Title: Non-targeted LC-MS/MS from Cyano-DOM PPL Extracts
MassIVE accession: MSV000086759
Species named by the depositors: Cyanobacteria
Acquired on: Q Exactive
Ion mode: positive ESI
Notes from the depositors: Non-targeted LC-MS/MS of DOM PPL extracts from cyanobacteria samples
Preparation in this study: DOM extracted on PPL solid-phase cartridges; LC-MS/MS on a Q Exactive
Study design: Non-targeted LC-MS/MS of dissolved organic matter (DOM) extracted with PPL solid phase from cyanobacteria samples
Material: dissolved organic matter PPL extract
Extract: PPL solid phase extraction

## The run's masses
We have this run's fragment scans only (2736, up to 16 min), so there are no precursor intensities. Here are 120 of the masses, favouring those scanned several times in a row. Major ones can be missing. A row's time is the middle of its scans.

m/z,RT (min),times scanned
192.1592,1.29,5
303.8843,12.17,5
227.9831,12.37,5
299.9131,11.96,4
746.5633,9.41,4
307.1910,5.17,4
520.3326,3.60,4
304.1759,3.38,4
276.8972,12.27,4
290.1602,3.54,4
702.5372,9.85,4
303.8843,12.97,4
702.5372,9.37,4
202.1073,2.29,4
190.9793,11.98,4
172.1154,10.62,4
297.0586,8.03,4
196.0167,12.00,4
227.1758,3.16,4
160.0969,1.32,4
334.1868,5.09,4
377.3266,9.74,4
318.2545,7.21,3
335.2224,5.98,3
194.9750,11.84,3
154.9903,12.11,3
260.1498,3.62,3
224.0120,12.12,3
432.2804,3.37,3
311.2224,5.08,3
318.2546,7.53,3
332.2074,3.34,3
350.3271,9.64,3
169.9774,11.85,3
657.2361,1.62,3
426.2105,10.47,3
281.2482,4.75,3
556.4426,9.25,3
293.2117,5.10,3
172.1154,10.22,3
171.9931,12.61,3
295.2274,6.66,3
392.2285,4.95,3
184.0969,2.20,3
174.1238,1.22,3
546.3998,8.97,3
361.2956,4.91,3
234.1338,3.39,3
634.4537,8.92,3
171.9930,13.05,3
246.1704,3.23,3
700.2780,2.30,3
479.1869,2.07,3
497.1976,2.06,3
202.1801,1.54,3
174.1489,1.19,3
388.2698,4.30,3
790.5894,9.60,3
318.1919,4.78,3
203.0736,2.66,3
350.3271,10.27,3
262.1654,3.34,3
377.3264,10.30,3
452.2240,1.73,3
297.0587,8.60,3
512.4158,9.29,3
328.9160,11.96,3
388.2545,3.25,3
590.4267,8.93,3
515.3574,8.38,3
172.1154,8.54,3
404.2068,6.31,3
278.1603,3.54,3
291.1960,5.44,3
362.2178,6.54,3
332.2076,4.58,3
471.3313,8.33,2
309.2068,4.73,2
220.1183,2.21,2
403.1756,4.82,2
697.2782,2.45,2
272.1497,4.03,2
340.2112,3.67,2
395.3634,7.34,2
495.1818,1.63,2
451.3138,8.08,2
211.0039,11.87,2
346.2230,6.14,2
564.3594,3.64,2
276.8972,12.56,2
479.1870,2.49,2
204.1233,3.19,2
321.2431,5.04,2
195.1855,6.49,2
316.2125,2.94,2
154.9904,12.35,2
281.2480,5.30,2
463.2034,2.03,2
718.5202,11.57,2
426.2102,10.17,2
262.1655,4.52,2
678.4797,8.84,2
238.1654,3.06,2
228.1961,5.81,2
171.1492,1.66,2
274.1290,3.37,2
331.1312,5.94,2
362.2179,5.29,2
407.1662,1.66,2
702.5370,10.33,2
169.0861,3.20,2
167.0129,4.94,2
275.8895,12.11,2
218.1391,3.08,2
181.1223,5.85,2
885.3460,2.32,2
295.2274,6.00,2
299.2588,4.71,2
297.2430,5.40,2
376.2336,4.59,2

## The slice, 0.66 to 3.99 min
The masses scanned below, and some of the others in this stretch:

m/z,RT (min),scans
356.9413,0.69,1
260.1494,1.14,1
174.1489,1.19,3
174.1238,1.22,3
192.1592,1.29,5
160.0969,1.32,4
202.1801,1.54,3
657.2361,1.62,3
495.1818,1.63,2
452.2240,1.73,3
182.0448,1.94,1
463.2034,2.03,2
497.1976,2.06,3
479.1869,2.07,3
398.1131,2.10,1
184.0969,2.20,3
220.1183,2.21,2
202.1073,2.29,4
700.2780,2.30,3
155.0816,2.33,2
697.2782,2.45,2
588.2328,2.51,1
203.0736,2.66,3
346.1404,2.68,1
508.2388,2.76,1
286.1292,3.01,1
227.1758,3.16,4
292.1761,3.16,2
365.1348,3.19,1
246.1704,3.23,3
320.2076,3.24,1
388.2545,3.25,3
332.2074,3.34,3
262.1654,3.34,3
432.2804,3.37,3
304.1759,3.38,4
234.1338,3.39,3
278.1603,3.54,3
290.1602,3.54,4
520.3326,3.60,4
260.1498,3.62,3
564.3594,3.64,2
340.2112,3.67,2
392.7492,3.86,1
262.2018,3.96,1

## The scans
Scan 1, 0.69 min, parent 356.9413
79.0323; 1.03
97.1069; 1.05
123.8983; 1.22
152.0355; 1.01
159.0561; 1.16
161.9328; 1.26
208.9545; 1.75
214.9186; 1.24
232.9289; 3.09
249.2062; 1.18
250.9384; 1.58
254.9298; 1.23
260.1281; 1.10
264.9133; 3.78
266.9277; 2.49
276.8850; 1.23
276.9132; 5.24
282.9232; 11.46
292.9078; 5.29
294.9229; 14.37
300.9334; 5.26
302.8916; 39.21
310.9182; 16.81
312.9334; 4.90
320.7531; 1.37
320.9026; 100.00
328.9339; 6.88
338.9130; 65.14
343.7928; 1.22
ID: Reads as inorganic or metal-containing ion.

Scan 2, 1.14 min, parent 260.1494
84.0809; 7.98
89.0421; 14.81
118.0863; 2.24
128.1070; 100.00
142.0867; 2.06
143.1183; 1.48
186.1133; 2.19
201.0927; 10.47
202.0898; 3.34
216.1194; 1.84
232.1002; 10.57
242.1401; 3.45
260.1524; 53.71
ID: Mass differences fit C5H8O4 to 128.1070. Ranked ion formulas (unconfirmed): C12H22NO5+, score 0.89. Top candidate: [M+H]+ of C12H21NO5. If C12H22NO5+: assigned ions: 128.1070 C7H14NO+, 84.0809 C5H10N+. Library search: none.

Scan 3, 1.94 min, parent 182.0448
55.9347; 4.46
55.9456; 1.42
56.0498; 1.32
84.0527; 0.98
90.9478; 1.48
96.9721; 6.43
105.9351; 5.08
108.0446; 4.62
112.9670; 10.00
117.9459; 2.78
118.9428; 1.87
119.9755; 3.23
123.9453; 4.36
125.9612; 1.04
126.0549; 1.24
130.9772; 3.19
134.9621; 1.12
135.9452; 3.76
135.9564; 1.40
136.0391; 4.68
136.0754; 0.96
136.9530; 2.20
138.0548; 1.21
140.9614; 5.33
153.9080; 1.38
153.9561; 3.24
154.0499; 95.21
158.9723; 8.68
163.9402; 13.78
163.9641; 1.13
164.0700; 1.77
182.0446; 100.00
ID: Ion C8H8NO4+, likely [M+H]+ of C8H7NO4; structure open. Likely class: Pyridines and derivatives.
Assigned peaks: 182.0446: C8H8NO4+ precursor | 154.0499: C7H8NO3+ (loss of CO) | 136.0391: C7H6NO2+ (loss of CH2O2) | 108.0446: C6H6NO+ (loss of C2H2O3)

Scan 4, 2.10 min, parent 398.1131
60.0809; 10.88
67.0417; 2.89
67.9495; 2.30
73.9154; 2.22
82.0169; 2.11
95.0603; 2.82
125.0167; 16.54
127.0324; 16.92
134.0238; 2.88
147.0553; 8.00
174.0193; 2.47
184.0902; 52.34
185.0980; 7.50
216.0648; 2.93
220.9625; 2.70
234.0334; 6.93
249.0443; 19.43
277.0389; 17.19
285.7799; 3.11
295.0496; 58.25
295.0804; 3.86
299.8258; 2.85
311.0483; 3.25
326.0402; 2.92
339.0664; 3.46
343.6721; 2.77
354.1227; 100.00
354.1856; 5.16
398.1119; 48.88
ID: Mass differences fit CO2 to 354.1227. Low-mass fragments fit 60.0809 C3H10N+. No formula scored well. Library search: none.

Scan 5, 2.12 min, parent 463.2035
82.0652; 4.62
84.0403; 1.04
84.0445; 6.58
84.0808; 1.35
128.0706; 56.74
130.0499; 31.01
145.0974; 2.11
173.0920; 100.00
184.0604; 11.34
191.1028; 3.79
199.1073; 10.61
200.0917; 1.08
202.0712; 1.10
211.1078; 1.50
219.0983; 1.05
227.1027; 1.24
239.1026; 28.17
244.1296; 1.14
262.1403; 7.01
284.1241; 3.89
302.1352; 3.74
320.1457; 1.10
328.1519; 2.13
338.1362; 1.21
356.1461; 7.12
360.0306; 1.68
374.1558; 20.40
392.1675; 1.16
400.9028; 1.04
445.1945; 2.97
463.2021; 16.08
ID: Ion C18H31N4O10+, likely [M+H]+ of C18H30N4O10; structure open. A better scan would help confirm this.
Chance of each structure for C18H30N4O10 [M+H]+: CC(O)C(=O)NC(C)C(=O)NC(CCC(=O)NC(CCCC(N)C(=O)O)C(=O)O)C(=O)O (in silico): 0.17 | not listed: 0.83
Assigned peaks: 463.2021: C18H31N4O10+ precursor | 374.1558: C15H24N3O8+ (loss of C3H7NO2) | 356.1461: C15H22N3O7+ | 262.1403: C10H20N3O5+ | 239.1026: C11H15N2O4+ | 199.1073: C9H15N2O3+ | 184.0604: C8H10NO4+ | 173.0920: C7H13N2O3+ | 130.0499: C5H8NO3+ | 128.0706: C6H10NO2+ | 84.0445: C4H6NO+ | 82.0652: C5H8N+

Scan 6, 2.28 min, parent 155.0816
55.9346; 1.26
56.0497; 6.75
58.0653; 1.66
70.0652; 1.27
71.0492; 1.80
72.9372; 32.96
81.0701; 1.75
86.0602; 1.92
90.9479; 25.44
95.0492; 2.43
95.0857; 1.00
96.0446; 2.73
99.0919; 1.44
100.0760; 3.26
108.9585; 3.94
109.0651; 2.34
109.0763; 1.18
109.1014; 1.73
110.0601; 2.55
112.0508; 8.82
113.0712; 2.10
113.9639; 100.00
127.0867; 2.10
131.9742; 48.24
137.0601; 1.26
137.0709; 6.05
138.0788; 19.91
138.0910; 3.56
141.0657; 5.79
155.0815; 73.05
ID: Reads as inorganic or metal-containing ion.

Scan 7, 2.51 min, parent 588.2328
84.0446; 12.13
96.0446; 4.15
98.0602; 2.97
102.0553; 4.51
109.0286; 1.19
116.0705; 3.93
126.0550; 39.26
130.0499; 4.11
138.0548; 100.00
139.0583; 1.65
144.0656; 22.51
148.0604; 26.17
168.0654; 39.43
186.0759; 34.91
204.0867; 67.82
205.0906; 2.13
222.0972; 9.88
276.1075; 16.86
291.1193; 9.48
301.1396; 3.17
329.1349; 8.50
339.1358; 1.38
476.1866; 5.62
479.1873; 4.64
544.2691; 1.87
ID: Low-mass fragments fit 144.0656 C6H10NO3+, 84.0446 C4H6NO+. No formula scored well. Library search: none.

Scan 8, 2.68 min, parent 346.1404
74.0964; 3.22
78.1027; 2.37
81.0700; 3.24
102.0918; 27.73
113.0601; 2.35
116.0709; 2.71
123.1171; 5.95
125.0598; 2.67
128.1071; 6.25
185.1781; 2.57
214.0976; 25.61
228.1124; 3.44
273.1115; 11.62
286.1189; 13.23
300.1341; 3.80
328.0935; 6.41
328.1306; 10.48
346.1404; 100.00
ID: Ion C17H20N3O5+, likely [M+H]+ of C17H19N3O5; structure open.
Chance of each structure for C17H19N3O5 [M+H]+: O=C(O)CCN(CCC(=O)O)c1ccc2nc3n(c(=O)c2c1)CCC3 (in silico): 0.12 | not listed: 0.88
Assigned peaks: 346.1404: C17H20N3O5+ precursor | 328.1306: C17H18N3O4+ (loss of H2O) | 300.1341: C16H18N3O3+ (loss of CH2O2) | 286.1189: C15H16N3O3+ (loss of C2H4O2) | 273.1115: C16H17O4+ (loss of CH3N3O) | 228.1124: C13H14N3O+ | 214.0976: C12H12N3O+ | 128.1071: C7H14NO+ | 125.0598: C7H9O2+ | 123.1171: C9H15+ | 116.0709: C5H10NO2+ | 113.0601: C6H9O2+ | 102.0918: C5H12NO+ | 81.0700: C6H9+ | 74.0964: C4H12N+

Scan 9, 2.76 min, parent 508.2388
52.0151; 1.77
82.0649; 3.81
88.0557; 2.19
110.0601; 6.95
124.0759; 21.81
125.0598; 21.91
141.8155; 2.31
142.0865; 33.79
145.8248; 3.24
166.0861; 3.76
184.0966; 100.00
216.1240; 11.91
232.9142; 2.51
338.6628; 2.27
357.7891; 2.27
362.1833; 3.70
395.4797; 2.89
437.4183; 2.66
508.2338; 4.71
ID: Ranked ion formulas (unconfirmed): C22H38NO12+, score 0.78. If C22H38NO12+: fragment formulas: 216.1240 C10H18NO4+, 184.0966 C9H14NO3+, 125.0598 C7H9O2+. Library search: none.

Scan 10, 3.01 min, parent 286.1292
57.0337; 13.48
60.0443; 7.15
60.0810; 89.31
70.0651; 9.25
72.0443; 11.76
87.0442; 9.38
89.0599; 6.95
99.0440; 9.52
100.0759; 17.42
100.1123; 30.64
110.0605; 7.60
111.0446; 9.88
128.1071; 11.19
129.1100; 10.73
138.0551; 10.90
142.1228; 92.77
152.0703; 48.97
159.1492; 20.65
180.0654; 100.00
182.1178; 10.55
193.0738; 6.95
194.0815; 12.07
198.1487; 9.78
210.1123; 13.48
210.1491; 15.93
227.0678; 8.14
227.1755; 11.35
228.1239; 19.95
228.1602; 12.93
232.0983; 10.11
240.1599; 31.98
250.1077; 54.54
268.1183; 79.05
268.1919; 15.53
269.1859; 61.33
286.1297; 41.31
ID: Ion C13H20NO6+, likely [M+H]+ of C13H19NO6; structure open. A better scan would help confirm this.
Assigned peaks: 286.1297: C13H20NO6+ precursor | 268.1183: C13H18NO5+ (loss of H2O) | 250.1077: C13H16NO4+ (loss of 2 H2O) | 232.0983: C13H14NO3+ (loss of 3 H2O) | 228.1239: C11H18NO4+ (loss of C2H2O2) | 210.1123: C11H16NO3+ (loss of C2H4O3) | 198.1487: C11H20NO2+ (loss of C2O4) | 194.0815: C10H12NO3+ (loss of C3H8O3) | 182.1178: C10H16NO2+ | 180.0654: C9H10NO3+ | 152.0703: C8H10NO2+ | 142.1228: C8H16NO+ | 138.0551: C7H8NO2+ | 128.1071: C7H14NO+ | 111.0446: C6H7O2+ | 110.0605: C6H8NO+ | 100.1123: C6H14N+ | 100.0759: C5H10NO+ | 99.0440: C5H7O2+ | 89.0599: C4H9O2+ | 87.0442: C4H7O2+ | 72.0443: C3H6NO+ | 70.0651: C4H8N+ | 60.0810: C3H10N+ | 60.0443: C2H6NO+ | 57.0337: C3H5O+

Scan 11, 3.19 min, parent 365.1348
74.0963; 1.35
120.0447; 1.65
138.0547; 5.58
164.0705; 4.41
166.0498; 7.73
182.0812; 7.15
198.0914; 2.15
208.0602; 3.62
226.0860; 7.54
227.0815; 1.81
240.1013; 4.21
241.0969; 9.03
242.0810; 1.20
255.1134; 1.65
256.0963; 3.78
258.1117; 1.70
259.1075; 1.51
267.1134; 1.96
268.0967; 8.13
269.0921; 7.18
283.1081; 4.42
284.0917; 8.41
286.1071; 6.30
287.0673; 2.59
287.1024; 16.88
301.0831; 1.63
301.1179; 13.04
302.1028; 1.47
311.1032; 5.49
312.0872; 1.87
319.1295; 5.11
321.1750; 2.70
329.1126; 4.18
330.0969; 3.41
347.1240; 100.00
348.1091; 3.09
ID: Ion C17H21N2O7+, likely [M+H]+ of C17H20N2O7; structure open.
Assigned peaks: 347.1240: C17H19N2O6+ (loss of H2O) | 329.1126: C17H17N2O5+ (loss of 2 H2O) | 319.1295: C16H19N2O5+ (loss of CH2O2) | 311.1032: C17H15N2O4+ (loss of 3 H2O) | 301.1179: C16H17N2O4+ (loss of CH2O2 + H2O) | 287.1024: C15H15N2O4+ (loss of C2H6O3) | 286.1071: C16H16NO4+ (loss of CH5NO3) | 284.0917: C16H14NO4+ | 283.1081: C16H15N2O3+ | 269.0921: C15H13N2O3+ | 268.0967: C16H14NO3+ | 241.0969: C14H13N2O2+ | 240.1013: C15H14NO2+ | 226.0860: C14H12NO2+ | 182.0812: C9H12NO3+ | 166.0498: C8H8NO3+ | 164.0705: C9H10NO2+ | 138.0547: C7H8NO2+

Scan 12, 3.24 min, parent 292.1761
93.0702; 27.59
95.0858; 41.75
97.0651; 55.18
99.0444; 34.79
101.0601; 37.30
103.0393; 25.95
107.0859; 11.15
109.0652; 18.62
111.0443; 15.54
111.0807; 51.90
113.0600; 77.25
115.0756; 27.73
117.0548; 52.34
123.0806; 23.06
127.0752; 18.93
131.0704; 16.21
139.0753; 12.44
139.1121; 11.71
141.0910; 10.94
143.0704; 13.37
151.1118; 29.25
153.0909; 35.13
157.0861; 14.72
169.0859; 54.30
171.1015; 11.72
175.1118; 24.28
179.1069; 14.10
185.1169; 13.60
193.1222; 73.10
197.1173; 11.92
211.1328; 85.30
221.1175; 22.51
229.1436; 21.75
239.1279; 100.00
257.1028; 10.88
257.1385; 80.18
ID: Ion C13H26NO6+, likely [M+NH4]+ of C13H22O6; structure open.
Assigned peaks: 257.1385: C13H21O5+ (loss of H2O + NH3) | 239.1279: C13H19O4+ (loss of 2 H2O + NH3) | 229.1436: C12H21O4+ (loss of CH5NO2) | 221.1175: C13H17O3+ | 211.1328: C12H19O3+ | 197.1173: C11H17O3+ | 193.1222: C12H17O2+ | 185.1169: C10H17O3+ | 179.1069: C11H15O2+ | 175.1118: C12H15O+ | 171.1015: C9H15O3+ | 157.0861: C8H13O3+ | 153.0909: C9H13O2+ | 151.1118: C10H15O+ | 143.0704: C7H11O3+ | 141.0910: C8H13O2+ | 139.1121: C9H15O+ | 139.0753: C8H11O2+ | 131.0704: C6H11O3+ | 127.0752: C7H11O2+ | 123.0806: C8H11O+ | 117.0548: C5H9O3+ | 115.0756: C6H11O2+ | 113.0600: C6H9O2+ | 111.0807: C7H11O+ | 111.0443: C6H7O2+ | 109.0652: C7H9O+ | 107.0859: C8H11+ | 103.0393: C4H7O3+ | 101.0601: C5H9O2+ | 99.0444: C5H7O2+ | 97.0651: C6H9O+ | 95.0858: C7H11+ | 93.0702: C7H9+

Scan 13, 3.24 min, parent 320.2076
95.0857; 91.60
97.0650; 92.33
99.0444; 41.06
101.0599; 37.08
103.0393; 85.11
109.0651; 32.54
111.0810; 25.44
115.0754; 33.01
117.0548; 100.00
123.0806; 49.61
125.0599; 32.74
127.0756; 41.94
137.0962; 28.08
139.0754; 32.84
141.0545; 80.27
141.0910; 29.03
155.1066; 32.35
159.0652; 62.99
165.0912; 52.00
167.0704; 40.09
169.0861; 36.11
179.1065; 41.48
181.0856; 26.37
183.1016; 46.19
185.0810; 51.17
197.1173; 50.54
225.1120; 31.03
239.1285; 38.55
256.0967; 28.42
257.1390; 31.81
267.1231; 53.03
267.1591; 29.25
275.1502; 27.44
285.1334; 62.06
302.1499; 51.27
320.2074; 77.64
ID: Best ion formula, uncertain: C15H30NO6+. The call may need more than this one scan.
Assigned peaks: 320.2074: C15H30NO6+ precursor | 275.1502: C13H23O6+ (loss of C2H7N) | 267.1591: C15H23O4+ (loss of 2 H2O + NH3) | 257.1390: C13H21O5+ | 239.1285: C13H19O4+ | 225.1120: C12H17O4+ | 169.0861: C9H13O3+ | 167.0704: C9H11O3+ | 165.0912: C10H13O2+ | 159.0652: C7H11O4+ | 155.1066: C9H15O2+ | 141.0910: C8H13O2+ | 141.0545: C7H9O3+ | 139.0754: C8H11O2+ | 137.0962: C9H13O+ | 127.0756: C7H11O2+ | 125.0599: C7H9O2+ | 123.0806: C8H11O+ | 117.0548: C5H9O3+ | 115.0754: C6H11O2+ | 111.0810: C7H11O+ | 109.0651: C7H9O+ | 103.0393: C4H7O3+ | 101.0599: C5H9O2+ | 99.0444: C5H7O2+ | 97.0650: C6H9O+ | 95.0857: C7H11+

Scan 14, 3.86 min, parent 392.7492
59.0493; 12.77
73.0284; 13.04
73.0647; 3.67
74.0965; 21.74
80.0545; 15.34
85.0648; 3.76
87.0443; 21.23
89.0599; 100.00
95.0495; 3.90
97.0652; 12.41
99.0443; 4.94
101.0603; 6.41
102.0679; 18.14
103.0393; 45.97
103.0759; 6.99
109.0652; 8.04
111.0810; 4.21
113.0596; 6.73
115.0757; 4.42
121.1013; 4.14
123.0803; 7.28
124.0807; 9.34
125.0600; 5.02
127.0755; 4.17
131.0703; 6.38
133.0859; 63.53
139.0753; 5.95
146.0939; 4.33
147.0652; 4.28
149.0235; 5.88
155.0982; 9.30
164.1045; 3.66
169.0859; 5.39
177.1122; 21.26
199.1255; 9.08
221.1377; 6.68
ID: Low-mass fragments fit 125.0600 C7H9O2+, 109.0652 C7H9O+, 103.0759 C5H11O2+, 103.0393 C4H7O3+, 101.0603 C5H9O2+, 97.0652 C6H9O+, 89.0599 C4H9O2+, 87.0443 C4H7O2+, 74.0965 C4H12N+, 73.0284 C3H5O2+, 59.0493 C3H7O+. Possible markers: 89.0599 (polyethylene glycol unit). No formula scored well. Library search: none.

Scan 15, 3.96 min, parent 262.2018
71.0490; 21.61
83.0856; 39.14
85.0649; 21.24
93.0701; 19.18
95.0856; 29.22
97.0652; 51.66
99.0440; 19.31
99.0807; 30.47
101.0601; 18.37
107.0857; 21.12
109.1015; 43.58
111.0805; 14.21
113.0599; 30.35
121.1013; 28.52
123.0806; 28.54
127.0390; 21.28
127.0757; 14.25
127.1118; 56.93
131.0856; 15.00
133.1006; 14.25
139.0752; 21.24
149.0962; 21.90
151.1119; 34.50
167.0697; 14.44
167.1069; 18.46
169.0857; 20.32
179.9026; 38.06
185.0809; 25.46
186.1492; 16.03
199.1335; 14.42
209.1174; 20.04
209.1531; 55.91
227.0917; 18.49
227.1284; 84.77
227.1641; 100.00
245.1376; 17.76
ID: Best ion formula, uncertain: C13H28NO4+.
Assigned peaks: 227.1641: C13H23O3+ (loss of H2O + NH3) | 209.1531: C13H21O2+ (loss of 2 H2O + NH3) | 199.1335: C11H19O3+ | 186.1492: C10H20NO2+ (loss of C3H8O2) | 167.1069: C10H15O2+ | 151.1119: C10H15O+ | 149.0962: C10H13O+ | 139.0752: C8H11O2+ | 133.1006: C10H13+ | 131.0856: C10H11+ | 127.1118: C8H15O+ | 127.0757: C7H11O2+ | 127.0390: C6H7O3+ | 123.0806: C8H11O+ | 121.1013: C9H13+ | 113.0599: C6H9O2+ | 111.0805: C7H11O+ | 109.1015: C8H13+ | 107.0857: C8H11+ | 101.0601: C5H9O2+ | 99.0807: C6H11O+ | 99.0440: C5H7O2+ | 97.0652: C6H9O+ | 95.0856: C7H11+ | 93.0701: C7H9+ | 85.0649: C5H9O+ | 83.0856: C6H11+ | 71.0490: C4H7O+

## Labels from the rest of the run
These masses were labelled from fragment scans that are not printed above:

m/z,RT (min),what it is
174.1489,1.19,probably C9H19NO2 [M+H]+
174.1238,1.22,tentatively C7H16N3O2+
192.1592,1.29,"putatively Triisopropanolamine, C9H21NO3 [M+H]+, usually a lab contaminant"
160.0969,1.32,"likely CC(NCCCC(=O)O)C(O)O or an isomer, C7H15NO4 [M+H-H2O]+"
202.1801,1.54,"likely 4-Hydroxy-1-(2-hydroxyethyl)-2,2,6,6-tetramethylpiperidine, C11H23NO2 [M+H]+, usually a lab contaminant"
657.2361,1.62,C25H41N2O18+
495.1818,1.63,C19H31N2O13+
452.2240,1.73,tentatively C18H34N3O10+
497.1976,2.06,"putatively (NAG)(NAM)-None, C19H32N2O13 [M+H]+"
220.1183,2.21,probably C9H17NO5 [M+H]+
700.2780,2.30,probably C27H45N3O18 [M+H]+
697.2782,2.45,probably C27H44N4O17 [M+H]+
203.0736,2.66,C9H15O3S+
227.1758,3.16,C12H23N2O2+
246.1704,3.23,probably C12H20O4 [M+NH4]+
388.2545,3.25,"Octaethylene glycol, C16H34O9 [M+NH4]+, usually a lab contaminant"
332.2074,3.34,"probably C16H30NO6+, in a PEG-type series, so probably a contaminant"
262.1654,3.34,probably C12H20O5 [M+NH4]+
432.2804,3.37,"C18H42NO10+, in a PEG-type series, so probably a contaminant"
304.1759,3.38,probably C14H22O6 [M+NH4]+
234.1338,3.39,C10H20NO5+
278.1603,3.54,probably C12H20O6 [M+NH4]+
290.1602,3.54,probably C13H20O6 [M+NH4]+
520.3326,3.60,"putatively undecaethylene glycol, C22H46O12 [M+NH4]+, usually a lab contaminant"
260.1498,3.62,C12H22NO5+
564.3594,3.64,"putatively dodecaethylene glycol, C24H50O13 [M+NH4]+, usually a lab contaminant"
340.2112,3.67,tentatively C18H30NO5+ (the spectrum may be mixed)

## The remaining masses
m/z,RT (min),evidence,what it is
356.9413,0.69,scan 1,probably an inorganic or metal-containing ion
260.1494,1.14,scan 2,no label
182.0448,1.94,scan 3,probably C8H7NO4 [M+H]+
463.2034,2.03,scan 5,probably C18H30N4O10 [M+H]+
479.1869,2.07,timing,probably [M+H-H2O]+ of the molecule that gives 497.1976 (putatively (NAG)(NAM)-None)
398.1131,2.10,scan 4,no label
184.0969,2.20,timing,probably [M+H-2H2O]+ of the molecule that gives 220.1183 (C9H17NO5)
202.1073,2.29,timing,probably [M+H-H2O]+ of the molecule that gives 220.1183 (C9H17NO5)
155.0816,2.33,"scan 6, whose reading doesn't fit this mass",no label
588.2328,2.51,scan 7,no label
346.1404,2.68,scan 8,probably C17H19N3O5 [M+H]+
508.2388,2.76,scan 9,no label
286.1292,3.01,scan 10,probably C13H19NO6 [M+H]+
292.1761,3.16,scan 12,probably C13H22O6 [M+NH4]+
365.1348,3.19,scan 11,probably C17H20N2O7 [M+H]+
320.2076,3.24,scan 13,tentatively C15H30NO6+
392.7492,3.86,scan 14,no label
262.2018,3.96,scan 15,tentatively C13H28NO4+

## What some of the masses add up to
- At 2.06 min, 2 masses probably come from one molecule, putatively (NAG)(NAM)-None (C19H32N2O13): 497.1976 [M+H]+ and 479.1869 [M+H-H2O]+.
- At 2.21 min, 3 masses probably come from one molecule, C9H17NO5: 220.1183 [M+H]+, 202.1073 [M+H-H2O]+ and 184.0969 [M+H-2H2O]+.